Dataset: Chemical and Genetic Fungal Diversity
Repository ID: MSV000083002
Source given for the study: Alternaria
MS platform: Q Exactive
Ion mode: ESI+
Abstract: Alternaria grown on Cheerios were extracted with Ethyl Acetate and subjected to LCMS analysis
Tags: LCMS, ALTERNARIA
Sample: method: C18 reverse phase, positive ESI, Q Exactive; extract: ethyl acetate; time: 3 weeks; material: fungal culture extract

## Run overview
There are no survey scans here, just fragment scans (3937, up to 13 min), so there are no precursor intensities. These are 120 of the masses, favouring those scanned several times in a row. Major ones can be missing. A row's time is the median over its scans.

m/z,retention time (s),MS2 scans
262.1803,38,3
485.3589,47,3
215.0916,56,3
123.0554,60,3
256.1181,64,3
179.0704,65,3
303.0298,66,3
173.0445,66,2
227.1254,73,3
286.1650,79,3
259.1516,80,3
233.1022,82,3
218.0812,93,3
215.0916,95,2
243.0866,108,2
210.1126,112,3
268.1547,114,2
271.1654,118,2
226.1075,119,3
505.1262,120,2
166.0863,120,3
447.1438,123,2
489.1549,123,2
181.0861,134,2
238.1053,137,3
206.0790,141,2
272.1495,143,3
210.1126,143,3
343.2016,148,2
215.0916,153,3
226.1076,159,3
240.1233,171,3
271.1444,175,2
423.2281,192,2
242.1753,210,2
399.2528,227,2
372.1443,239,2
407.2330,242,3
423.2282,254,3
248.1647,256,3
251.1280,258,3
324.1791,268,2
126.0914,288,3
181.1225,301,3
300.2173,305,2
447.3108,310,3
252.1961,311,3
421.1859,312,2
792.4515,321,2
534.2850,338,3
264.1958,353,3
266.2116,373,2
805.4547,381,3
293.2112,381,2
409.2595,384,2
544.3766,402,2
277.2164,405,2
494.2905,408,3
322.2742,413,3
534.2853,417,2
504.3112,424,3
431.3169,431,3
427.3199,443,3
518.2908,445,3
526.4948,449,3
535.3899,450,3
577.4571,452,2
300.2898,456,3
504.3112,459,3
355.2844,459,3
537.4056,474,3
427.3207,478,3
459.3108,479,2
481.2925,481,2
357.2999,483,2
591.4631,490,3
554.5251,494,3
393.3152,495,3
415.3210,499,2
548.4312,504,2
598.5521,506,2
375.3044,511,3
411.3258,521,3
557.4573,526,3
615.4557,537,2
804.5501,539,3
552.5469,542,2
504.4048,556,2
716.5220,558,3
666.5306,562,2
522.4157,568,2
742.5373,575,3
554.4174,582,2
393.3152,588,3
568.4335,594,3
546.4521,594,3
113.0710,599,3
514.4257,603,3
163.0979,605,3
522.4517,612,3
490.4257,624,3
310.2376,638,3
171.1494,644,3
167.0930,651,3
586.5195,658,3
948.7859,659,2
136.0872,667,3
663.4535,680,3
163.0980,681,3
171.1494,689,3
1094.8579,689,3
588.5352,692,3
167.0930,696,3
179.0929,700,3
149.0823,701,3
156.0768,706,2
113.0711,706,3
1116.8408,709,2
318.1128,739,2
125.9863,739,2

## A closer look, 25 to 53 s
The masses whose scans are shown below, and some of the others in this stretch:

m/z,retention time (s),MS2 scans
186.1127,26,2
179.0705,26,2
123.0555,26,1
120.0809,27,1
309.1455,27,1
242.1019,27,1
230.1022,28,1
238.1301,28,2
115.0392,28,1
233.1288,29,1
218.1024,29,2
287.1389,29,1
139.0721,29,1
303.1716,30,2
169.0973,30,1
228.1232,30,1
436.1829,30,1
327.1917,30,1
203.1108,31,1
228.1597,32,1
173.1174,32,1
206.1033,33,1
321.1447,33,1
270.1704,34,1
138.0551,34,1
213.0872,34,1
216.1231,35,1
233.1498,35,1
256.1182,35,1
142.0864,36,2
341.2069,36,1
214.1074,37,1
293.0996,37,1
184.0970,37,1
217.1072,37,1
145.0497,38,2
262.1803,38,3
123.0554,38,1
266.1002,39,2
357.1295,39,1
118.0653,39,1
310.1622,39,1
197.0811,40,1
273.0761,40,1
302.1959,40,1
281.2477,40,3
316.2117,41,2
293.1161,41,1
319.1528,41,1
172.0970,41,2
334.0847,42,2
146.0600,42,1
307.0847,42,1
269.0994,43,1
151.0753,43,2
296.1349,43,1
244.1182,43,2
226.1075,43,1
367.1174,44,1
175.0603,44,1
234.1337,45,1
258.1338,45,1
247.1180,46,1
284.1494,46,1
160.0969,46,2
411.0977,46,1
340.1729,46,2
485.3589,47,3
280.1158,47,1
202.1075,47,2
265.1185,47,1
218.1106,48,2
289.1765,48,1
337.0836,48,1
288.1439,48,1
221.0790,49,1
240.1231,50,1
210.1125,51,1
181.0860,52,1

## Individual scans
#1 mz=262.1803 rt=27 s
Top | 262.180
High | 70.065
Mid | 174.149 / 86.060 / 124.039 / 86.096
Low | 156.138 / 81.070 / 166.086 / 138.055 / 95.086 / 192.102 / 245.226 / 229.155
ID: The ion is C16H24NO2+. (p = 0.96).
Assigned peaks: 262.180 C16H24NO2+ precursor; 192.102 C11H14NO2+ (C5H10 lost); 174.149 C9H20NO2+ (C7H4 lost); 166.086 C9H12NO2+ (C7H12 lost); 156.138 C9H18NO+; 138.055 C7H8NO2+; 124.039 C6H6NO2+; 95.086 C7H11+; 86.096 C5H12N+; 86.060 C4H8NO+; 81.070 C6H9+; 70.065 C4H8N+

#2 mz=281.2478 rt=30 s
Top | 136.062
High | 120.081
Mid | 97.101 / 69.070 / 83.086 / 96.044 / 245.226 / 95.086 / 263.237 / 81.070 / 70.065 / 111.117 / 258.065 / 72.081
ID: Neutral losses: H2O to 263.237, 2 H2O to 245.226. Small ions: 111.117 C8H15+, 97.101 C7H13+, 95.086 C7H11+, 83.086 C6H11+, 81.070 C6H9+, 72.081 C4H10N+, 70.065 C4H8N+, 69.070 C5H9+. Formula: undetermined. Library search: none.

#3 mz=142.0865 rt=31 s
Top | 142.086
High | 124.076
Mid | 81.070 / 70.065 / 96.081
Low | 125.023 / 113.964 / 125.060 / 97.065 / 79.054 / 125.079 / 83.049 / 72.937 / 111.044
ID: The ion is C7H12NO2+. (p = 0.97).
Assigned peaks: 142.086 C7H12NO2+ precursor; 125.060 C7H9O2+ (NH3 lost); 124.076 C7H10NO+ (H2O lost); 97.065 C6H9O+ (CH3NO lost); 96.081 C6H10N+ (CH2O2 lost); 83.049 C5H7O+ (C2H5NO lost); 81.070 C6H9+ (CH3NO2 lost); 79.054 C6H7+ (CH5NO2 lost); 70.065 C4H8N+ (C3H4O2 lost)

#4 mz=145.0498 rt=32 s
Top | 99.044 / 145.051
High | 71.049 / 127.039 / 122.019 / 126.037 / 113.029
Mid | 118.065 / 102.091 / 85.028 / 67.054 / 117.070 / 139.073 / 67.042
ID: The ion is C6H9O4+. (p = 1.00).
Assigned peaks: 145.051 C6H9O4+ precursor; 127.039 C6H7O3+ (H2O lost); 99.044 C5H7O2+ (CH2O2 lost); 85.028 C4H5O2+ (C2H4O2 lost); 71.049 C4H7O+ (C2H2O3 lost); 67.054 C5H7+ (CH2O4 lost)

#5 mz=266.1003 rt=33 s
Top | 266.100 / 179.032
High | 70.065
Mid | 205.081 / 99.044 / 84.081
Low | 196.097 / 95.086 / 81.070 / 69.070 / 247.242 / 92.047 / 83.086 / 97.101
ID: Small ions: 99.044 C5H7O2+, 95.086 C7H11+, 84.081 C5H10N+, 81.070 C6H9+, 70.065 C4H8N+, 69.070 C5H9+. Often a marker: 70.065 (proline immonium); isomers are possible. Tentative formulas, best first: C11H17NNaO5+, score 0.09. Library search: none.

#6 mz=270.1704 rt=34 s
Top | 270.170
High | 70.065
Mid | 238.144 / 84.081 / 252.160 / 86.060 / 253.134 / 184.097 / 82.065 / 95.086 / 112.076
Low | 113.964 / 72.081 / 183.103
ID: Ion C14H24NO4+; neutral C14H23NO4, RDBE 4; structure open.
Assigned peaks: 270.170 C14H24NO4+ precursor; 252.160 C14H22NO3+ (H2O lost); 238.144 C13H20NO3+ (CH4O lost); 184.097 C9H14NO3+ (C5H10O lost); 183.103 C10H15O3+ (C4H9NO lost); 112.076 C6H10NO+; 95.086 C7H11+; 86.060 C4H8NO+; 84.081 C5H10N+; 82.065 C5H8N+; 72.081 C4H10N+; 70.065 C4H8N+

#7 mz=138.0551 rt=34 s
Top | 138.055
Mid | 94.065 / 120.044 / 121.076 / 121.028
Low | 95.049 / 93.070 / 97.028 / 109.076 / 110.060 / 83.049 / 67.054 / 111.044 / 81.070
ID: The ion is C7H8NO2+. (p = 1.00).
Assigned peaks: 138.055 C7H8NO2+ precursor; 121.028 C7H5O2+ (NH3 lost); 120.044 C7H6NO+ (H2O lost); 111.044 C6H7O2+ (HCN lost); 110.060 C6H8NO+ (CO lost); 97.028 C5H5O2+ (C2H3N lost); 95.049 C6H7O+ (HNCO lost); 94.065 C6H8N+ (CO2 lost); 83.049 C5H7O+ (C2HNO lost); 67.054 C5H7+ (C2HNO2 lost)

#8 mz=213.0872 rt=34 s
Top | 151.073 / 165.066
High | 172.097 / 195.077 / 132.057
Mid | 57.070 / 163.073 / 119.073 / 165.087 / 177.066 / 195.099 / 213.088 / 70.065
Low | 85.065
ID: [M+H]+ of C9H12N2O4; best candidate, uncertain: NC(CO)C(O)c1ccc([N+](=O)[O-])cc1.

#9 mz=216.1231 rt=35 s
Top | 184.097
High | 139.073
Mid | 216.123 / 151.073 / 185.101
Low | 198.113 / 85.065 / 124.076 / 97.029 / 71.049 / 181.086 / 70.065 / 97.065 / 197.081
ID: The ion is C10H18NO4+. Possibly formed in the source. (p = 0.99).
Assigned peaks: 216.123 C10H18NO4+ precursor; 198.113 C10H16NO3+ (H2O lost); 184.097 C9H14NO3+ (CH4O lost)

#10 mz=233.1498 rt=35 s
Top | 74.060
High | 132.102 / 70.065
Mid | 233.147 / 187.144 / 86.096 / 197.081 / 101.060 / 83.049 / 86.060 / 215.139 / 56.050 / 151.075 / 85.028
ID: Ion C10H21N2O4+, likely [M+H]+ of C10H20N2O4; structure open. (p = 0.91). Likely class: Carboxylic acids and derivatives.
Assigned peaks: 233.147 C10H21N2O4+ precursor; 215.139 C10H19N2O3+ (H2O lost); 187.144 C9H19N2O2+ (CH2O2 lost); 151.075 C9H11O2+; 132.102 C6H14NO2+; 101.060 C5H9O2+; 86.096 C5H12N+; 86.060 C4H8NO+; 85.028 C4H5O2+; 83.049 C5H7O+; 74.060 C3H8NO+; 70.065 C4H8N+; 56.050 C3H6N+

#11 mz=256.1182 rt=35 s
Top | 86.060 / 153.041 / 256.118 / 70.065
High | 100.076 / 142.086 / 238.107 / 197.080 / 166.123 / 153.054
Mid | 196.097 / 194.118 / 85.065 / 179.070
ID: The ion is C12H18NO5+. (p = 0.98).
Assigned peaks: 256.118 C12H18NO5+ precursor; 238.107 C12H16NO4+ (H2O lost); 197.080 C10H13O4+ (C2H5NO lost); 196.097 C10H14NO3+ (C2H4O2 lost); 194.118 C11H16NO2+ (CH2O3 lost); 179.070 C10H11O3+ (C2H7NO2 lost); 166.123 C10H16NO+ (C2H2O4 lost); 153.054 C8H9O3+; 142.086 C7H12NO2+; 100.076 C5H10NO+; 86.060 C4H8NO+; 85.065 C5H9O+; 70.065 C4H8N+

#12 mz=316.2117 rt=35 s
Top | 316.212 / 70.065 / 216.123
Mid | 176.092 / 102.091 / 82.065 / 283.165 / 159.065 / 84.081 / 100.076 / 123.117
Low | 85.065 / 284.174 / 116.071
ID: Ion C16H30NO5+, likely [M+H]+ of C16H29NO5; structure open. (p = 0.75).
Candidates for C16H29NO5 [M+H]+, with the chance of each: COC(=O)CCC(=O)OCCN1C(C)(C)CC(O)CC1(C)C 0.38; C=C(CC(=O)OC)OOCCN1C(C)(C)CC(O)CC1(C)C 0.18; something else 0.44
Assigned peaks: 316.212 C16H30NO5+ precursor; 216.123 C10H18NO4+; 176.092 C7H14NO4+; 159.065 C7H11O4+; 123.117 C9H15+; 116.071 C5H10NO2+; 102.091 C5H12NO+; 100.076 C5H10NO+; 85.065 C5H9O+; 84.081 C5H10N+; 82.065 C5H8N+; 70.065 C4H8N+

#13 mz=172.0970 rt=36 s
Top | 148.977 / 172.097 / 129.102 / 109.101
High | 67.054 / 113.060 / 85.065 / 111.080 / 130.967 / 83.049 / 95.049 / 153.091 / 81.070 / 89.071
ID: Tentative composition C8H14NO3+. (p = 0.63).
Assigned peaks: 172.097 C8H14NO3+ precursor; 113.060 C6H9O2+ (C2H5NO lost); 111.080 C7H11O+ (CH3NO2 lost); 95.049 C6H7O+ (C2H7NO2 lost); 85.065 C5H9O+ (C3H5NO2 lost); 83.049 C5H7O+ (C3H7NO2 lost); 81.070 C6H9+ (C2H5NO3 lost); 67.054 C5H7+

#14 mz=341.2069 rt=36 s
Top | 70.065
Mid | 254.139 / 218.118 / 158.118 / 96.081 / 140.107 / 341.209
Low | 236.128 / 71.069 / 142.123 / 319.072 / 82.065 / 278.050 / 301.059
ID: Ion C17H29N2O5+, likely [M+H]+ of C17H28N2O5; structure open. (p = 0.78).
Assigned peaks: 341.209 C17H29N2O5+ precursor; 254.139 C13H20NO4+ (C4H9NO lost); 236.128 C13H18NO3+; 158.118 C8H16NO2+; 140.107 C8H14NO+; 96.081 C6H10N+; 70.065 C4H8N+

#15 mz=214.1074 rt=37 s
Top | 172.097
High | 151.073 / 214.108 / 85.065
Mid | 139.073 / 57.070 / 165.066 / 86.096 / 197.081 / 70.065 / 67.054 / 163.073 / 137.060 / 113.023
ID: Ion C10H16NO4+, likely [M+H]+ of C10H15NO4; structure open. (p = 0.83).
Assigned peaks: 214.108 C10H16NO4+ precursor; 197.081 C10H13O4+ (NH3 lost); 172.097 C8H14NO3+ (C2H2O lost); 137.060 C8H9O2+ (C2H7NO2 lost); 113.023 C5H5O3+; 86.096 C5H12N+; 85.065 C5H9O+; 70.065 C4H8N+; 67.054 C5H7+; 57.070 C4H9+

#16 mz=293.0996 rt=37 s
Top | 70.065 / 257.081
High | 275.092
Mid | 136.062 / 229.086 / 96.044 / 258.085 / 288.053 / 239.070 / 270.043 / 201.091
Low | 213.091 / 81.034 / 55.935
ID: Small ions: 136.062 C5H6N5+, 96.044 C5H6NO+, 70.065 C4H8N+. Often a marker: 136.062 (protonated adenine), 70.065 (proline immonium); isomers are possible. Formula: undetermined. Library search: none.

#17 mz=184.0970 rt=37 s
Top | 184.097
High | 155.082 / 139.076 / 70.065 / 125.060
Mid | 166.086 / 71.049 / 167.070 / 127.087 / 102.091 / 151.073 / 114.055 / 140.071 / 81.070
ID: The ion is C9H14NO3+. (p = 0.99).
Assigned peaks: 184.097 C9H14NO3+ precursor; 167.070 C9H11O3+ (NH3 lost); 166.086 C9H12NO2+ (H2O lost); 140.071 C7H10NO2+ (C2H4O lost); 139.076 C8H11O2+ (CH3NO lost); 125.060 C7H9O2+ (C2H5NO lost); 114.055 C5H8NO2+ (C4H6O lost); 102.091 C5H12NO+ (C4H2O2 lost); 81.070 C6H9+; 71.049 C4H7O+; 70.065 C4H8N+

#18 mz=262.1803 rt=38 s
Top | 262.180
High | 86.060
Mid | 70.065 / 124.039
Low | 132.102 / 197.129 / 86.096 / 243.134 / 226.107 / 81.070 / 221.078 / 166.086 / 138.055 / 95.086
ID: The ion is C16H24NO2+. (p = 0.96).
Assigned peaks: 262.180 C16H24NO2+ precursor; 166.086 C9H12NO2+ (C7H12 lost); 138.055 C7H8NO2+; 132.102 C6H14NO2+; 124.039 C6H6NO2+; 95.086 C7H11+; 86.096 C5H12N+; 86.060 C4H8NO+; 81.070 C6H9+; 70.065 C4H8N+

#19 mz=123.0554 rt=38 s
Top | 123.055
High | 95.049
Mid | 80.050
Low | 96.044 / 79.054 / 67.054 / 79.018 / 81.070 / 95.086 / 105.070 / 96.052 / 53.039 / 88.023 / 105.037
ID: The ion is C6H7N2O+.

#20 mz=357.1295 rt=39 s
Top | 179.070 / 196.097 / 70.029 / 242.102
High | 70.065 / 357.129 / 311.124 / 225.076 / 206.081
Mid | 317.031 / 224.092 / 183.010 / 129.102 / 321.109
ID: Tentative composition C15H21N2O8+. (p = 0.83).
Assigned peaks: 357.129 C15H21N2O8+ precursor; 321.109 C15H17N2O6+ (2 H2O lost); 311.124 C14H19N2O6+ (CH2O2 lost); 242.102 C11H16NO5+; 225.076 C11H13O5+; 224.092 C11H14NO4+; 206.081 C11H12NO3+; 196.097 C10H14NO3+; 179.070 C10H11O3+; 129.102 C6H13N2O+; 70.065 C4H8N+; 70.029 C3H4NO+

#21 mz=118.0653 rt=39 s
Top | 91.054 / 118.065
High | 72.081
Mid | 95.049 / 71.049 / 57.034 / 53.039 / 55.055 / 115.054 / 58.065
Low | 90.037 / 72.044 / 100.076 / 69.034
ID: Tentative composition C8H8N+. (p = 0.75). Likely class: Benzene and substituted derivatives.
Assigned peaks: 118.065 C8H8N+ precursor; 91.054 C7H7+ (HCN lost); 53.039 C4H5+ (C4H3N lost)

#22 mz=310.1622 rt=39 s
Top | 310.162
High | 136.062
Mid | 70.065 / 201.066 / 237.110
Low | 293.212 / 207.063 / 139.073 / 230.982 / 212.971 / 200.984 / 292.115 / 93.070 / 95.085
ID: Small ions: 136.062 C5H6N5+, 70.065 C4H8N+. Often a marker: 136.062 (protonated adenine), 70.065 (proline immonium); isomers are possible. Formula: undetermined. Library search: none.

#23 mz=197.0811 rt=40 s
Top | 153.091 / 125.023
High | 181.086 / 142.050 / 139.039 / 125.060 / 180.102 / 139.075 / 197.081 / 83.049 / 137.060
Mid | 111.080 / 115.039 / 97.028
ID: The ion is C10H13O4+. (p = 0.99).
Assigned peaks: 197.081 C10H13O4+ precursor; 153.091 C9H13O2+ (CO2 lost); 139.075 C8H11O2+ (C2H2O2 lost); 139.039 C7H7O3+ (C3H6O lost); 137.060 C8H9O2+ (C2H4O2 lost); 125.060 C7H9O2+ (C3H4O2 lost); 125.023 C6H5O3+ (C4H8O lost); 115.039 C5H7O3+ (C5H6O lost); 111.080 C7H11O+ (C3H2O3 lost); 97.028 C5H5O2+; 83.049 C5H7O+

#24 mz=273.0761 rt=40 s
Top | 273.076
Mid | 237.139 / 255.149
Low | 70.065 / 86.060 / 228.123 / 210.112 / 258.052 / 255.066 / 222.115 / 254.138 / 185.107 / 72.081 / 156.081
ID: Small ions: 86.060 C4H8NO+, 72.081 C4H10N+, 70.065 C4H8N+. Often a marker: 70.065 (proline immonium); isomers are possible. Formula: undetermined. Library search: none.

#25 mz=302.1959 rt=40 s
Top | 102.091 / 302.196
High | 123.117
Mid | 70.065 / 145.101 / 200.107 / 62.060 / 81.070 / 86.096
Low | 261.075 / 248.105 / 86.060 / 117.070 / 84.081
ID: [M+H]+ of C15H27NO5; best candidate, uncertain: CC1(C)CC(OC(=O)CCC(=O)O)CC(C)(C)N1CCO. (p = 0.59).
Candidates for C15H27NO5 [M+H]+, with the chance of each: CC1(C)CC(OC(=O)CCC(=O)O)CC(C)(C)N1CCO 0.59; CC1(C)CC(O)CC(C)(C)N1CCOC(=O)CCC(=O)O 0.05; CCON1C(C)(C)CC(OC(=O)CCC(=O)O)CC1(C)C 0.04; CC(O)N1C(C)(C)CC(OC(=O)CCC(=O)O)CC1(C)C 0.03; something else 0.29
Assigned peaks: 302.196 C15H28NO5+ precursor; 200.107 C13H14NO+; 145.101 C11H13+; 123.117 C9H15+; 102.091 C5H12NO+; 86.096 C5H12N+; 81.070 C6H9+; 70.065 C4H8N+; 62.060 C2H8NO+

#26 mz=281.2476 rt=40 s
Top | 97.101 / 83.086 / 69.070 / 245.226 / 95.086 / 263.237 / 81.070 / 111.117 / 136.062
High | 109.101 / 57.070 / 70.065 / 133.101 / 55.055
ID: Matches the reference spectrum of FA 18:2: C18H32O2, ion [M+H]+. The chain is known only by its carbons and double bonds. (fatty acid).
Assigned peaks: 263.237 C18H31O+ (H2O lost); 245.226 C18H29+ (2 H2O lost); 133.101 C10H13+; 111.117 C8H15+; 109.101 C8H13+; 97.101 C7H13+; 95.086 C7H11+; 83.086 C6H11+; 81.070 C6H9+; 69.070 C5H9+; 57.070 C4H9+

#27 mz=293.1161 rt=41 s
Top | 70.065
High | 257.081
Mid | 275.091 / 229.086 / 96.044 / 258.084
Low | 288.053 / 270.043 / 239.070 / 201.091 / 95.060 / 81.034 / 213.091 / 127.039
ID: Small ions: 96.044 C5H6NO+, 70.065 C4H8N+. Often a marker: 70.065 (proline immonium); isomers are possible. Formula: undetermined. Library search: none.

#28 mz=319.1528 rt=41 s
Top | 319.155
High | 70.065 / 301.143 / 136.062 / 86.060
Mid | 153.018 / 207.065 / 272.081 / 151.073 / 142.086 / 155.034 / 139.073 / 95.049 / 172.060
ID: Neutral losses: H2O to 301.143. Small ions: 155.034 C7H7O4+, 142.086 C7H12NO2+, 136.062 C5H6N5+, 95.049 C6H7O+, 86.060 C4H8NO+, 70.065 C4H8N+. Often a marker: 136.062 (protonated adenine), 70.065 (proline immonium); isomers are possible. Formula: undetermined. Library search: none.

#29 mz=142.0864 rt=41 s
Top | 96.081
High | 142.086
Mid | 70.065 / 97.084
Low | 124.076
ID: Ion C7H12NO2+, likely [M+H]+ of C7H11NO2; structure open. (p = 0.78).
Assigned peaks: 142.086 C7H12NO2+ precursor; 96.081 C6H10N+ (CH2O2 lost); 70.065 C4H8N+ (C3H4O2 lost)

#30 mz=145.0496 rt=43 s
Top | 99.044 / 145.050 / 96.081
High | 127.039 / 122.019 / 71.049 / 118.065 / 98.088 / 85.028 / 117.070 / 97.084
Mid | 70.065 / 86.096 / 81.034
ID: Neutral losses: H2O to 127.039, CH2O2 to 99.044, C2H4O2 to 85.028, C2H2O3 to 71.049. Small ions: 127.039 C6H7O3+, 99.044 C5H7O2+, 85.028 C4H5O2+, 81.034 C5H5O+, 71.049 C4H7O+. Formula: undetermined. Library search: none.

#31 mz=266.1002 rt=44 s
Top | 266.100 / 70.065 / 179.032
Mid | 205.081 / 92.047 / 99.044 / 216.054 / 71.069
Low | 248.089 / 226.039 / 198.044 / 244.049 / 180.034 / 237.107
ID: Small ions: 99.044 C5H7O2+, 70.065 C4H8N+. Often a marker: 70.065 (proline immonium); isomers are possible. Tentative formulas, best first: C11H17NNaO5+, score 0.23. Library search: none.

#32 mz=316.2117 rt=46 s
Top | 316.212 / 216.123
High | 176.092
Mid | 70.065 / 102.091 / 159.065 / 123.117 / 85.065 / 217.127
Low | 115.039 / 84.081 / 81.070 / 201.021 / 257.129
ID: [M+H]+ of C16H29NO5; best candidate, uncertain: COC(=O)CCC(=O)OCCN1C(C)(C)CC(O)CC1(C)C. (p = 0.63).
Candidates for C16H29NO5 [M+H]+, with the chance of each: COC(=O)CCC(=O)OCCN1C(C)(C)CC(O)CC1(C)C 0.63; C=C(CC(=O)OC)OOCCN1C(C)(C)CC(O)CC1(C)C 0.06; COC(=O)CCC(=O)OCCN1C(C)(C)CCC(O)C1(C)C 0.03; something else 0.28
Assigned peaks: 316.212 C16H30NO5+ precursor; 216.123 C10H18NO4+; 176.092 C7H14NO4+; 159.065 C7H11O4+; 123.117 C9H15+; 115.039 C5H7O3+; 102.091 C5H12NO+; 85.065 C5H9O+; 84.081 C5H10N+; 70.065 C4H8N+

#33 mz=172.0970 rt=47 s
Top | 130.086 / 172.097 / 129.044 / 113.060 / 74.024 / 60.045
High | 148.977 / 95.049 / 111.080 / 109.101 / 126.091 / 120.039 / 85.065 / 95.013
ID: Ion C8H14NO3+, likely [M+H]+ of C8H13NO3; structure open. (p = 0.84).
Assigned peaks: 172.097 C8H14NO3+ precursor; 130.086 C6H12NO2+ (C2H2O lost); 126.091 C7H12NO+ (CH2O2 lost); 113.060 C6H9O2+ (C2H5NO lost); 111.080 C7H11O+ (CH3NO2 lost); 95.049 C6H7O+ (C2H7NO2 lost); 95.013 C5H3O2+; 85.065 C5H9O+ (C3H5NO2 lost); 74.024 C2H4NO2+ (C6H10O lost); 60.045 C2H6NO+

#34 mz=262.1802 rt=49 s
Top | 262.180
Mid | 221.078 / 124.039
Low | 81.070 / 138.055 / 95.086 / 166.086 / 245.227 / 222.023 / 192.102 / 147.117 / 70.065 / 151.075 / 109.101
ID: The ion is C16H24NO2+. (p = 0.93).
Assigned peaks: 262.180 C16H24NO2+ precursor; 192.102 C11H14NO2+ (C5H10 lost); 166.086 C9H12NO2+ (C7H12 lost); 151.075 C9H11O2+; 147.117 C11H15+; 138.055 C7H8NO2+; 124.039 C6H6NO2+; 109.101 C8H13+; 95.086 C7H11+; 81.070 C6H9+; 70.065 C4H8N+

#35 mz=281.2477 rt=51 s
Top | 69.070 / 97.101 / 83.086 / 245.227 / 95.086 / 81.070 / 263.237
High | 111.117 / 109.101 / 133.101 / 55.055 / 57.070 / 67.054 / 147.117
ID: [M+H]+ of FA 18:2, C18H32O2; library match, given at the level the spectrum supports. Belongs to fatty acid.
Assigned peaks: 263.237 C18H31O+ (H2O lost); 245.227 C18H29+ (2 H2O lost); 147.117 C11H15+; 133.101 C10H13+; 111.117 C8H15+; 109.101 C8H13+; 97.101 C7H13+; 95.086 C7H11+; 83.086 C6H11+; 81.070 C6H9+; 69.070 C5H9+; 67.054 C5H7+; 57.070 C4H9+

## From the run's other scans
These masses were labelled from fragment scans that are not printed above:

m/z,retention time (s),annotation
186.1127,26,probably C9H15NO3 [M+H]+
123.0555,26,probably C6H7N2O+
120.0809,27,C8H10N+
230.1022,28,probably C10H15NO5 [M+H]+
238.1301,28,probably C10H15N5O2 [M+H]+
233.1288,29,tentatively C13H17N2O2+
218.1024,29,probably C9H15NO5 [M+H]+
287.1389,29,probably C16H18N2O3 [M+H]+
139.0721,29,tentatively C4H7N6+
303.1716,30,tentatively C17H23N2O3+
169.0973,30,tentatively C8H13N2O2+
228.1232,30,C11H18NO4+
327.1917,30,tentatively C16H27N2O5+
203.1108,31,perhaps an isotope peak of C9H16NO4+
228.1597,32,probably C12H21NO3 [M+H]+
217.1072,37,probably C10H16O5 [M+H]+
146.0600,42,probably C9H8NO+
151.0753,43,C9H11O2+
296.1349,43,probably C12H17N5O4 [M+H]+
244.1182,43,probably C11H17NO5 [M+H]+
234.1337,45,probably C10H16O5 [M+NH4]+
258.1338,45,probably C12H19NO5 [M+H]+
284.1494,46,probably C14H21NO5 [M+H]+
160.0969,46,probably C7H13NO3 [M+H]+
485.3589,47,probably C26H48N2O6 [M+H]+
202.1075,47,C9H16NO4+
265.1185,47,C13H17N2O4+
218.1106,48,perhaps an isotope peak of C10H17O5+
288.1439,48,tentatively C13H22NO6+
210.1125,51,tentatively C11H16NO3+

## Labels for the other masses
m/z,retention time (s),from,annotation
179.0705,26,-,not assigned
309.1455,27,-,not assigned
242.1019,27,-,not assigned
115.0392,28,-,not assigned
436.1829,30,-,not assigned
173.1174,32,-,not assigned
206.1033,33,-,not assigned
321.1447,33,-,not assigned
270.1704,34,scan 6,C14H24NO4+
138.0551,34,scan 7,C7H8NO2+
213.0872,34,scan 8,"tentatively NC(CO)C(O)c1ccc([N+](=O)[O-])cc1, C9H12N2O4 [M+H]+"
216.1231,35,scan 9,C10H18NO4+
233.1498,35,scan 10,probably C10H20N2O4 [M+H]+
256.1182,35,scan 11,C12H18NO5+
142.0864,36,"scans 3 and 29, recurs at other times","probably C7H11NO2 [M+H]+ (perhaps background, or a peak's tail)"
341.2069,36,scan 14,probably C17H28N2O5 [M+H]+
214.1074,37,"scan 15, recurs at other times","probably C10H15NO4 [M+H]+ (perhaps background, or a peak's tail)"
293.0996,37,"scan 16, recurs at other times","not assigned (perhaps background, or a peak's tail)"
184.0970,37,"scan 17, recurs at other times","C9H14NO3+ (perhaps background, or a peak's tail)"
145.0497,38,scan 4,C6H9O4+
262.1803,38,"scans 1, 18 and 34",C16H24NO2+
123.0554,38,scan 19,probably C6H7N2O+
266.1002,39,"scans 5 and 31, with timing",probably [M+Na]+ of the molecule that gives 244.1182 (C11H17NO5)
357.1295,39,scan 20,tentatively C15H21N2O8+
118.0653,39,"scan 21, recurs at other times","tentatively C8H8N+ (perhaps background, or a peak's tail)"
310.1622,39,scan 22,not assigned
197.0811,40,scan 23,C10H13O4+
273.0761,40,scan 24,not assigned
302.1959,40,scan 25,"tentatively CC1(C)CC(OC(=O)CCC(=O)O)CC(C)(C)N1CCO, C15H27NO5 [M+H]+, usually a lab contaminant"
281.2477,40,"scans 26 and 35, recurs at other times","putatively FA 18:2, C18H32O2 [M+H]+ (perhaps background, or a peak's tail)"
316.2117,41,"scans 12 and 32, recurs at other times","tentatively COC(=O)CCC(=O)OCCN1C(C)(C)CC(O)CC1(C)C, C16H29NO5 [M+H]+, usually a lab contaminant (perhaps background, or a peak's tail)"
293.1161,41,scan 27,not assigned
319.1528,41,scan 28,not assigned
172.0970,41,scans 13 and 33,probably C8H13NO3 [M+H]+
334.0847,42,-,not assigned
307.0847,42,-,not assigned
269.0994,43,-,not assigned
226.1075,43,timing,probably [M+H-H2O]+ of the molecule that gives 244.1182 (C11H17NO5)
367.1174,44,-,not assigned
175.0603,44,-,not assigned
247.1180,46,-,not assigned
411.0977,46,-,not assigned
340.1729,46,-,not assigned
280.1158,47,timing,probably [M+Na]+ of the molecule that gives 258.1338 (C12H19NO5)
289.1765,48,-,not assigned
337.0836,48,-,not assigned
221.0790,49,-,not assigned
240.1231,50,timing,probably [M+H-H2O]+ of the molecule that gives 258.1338 (C12H19NO5)
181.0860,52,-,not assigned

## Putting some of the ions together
- At 43 s, 3 masses probably come from one molecule, C11H17NO5: 244.1182 [M+H]+, 266.1002 [M+Na]+ and 226.1075 [M+H-H2O]+.
- At 45 s, 3 masses probably come from one molecule, C12H19NO5: 258.1338 [M+H]+, 280.1158 [M+Na]+ and 240.1231 [M+H-H2O]+.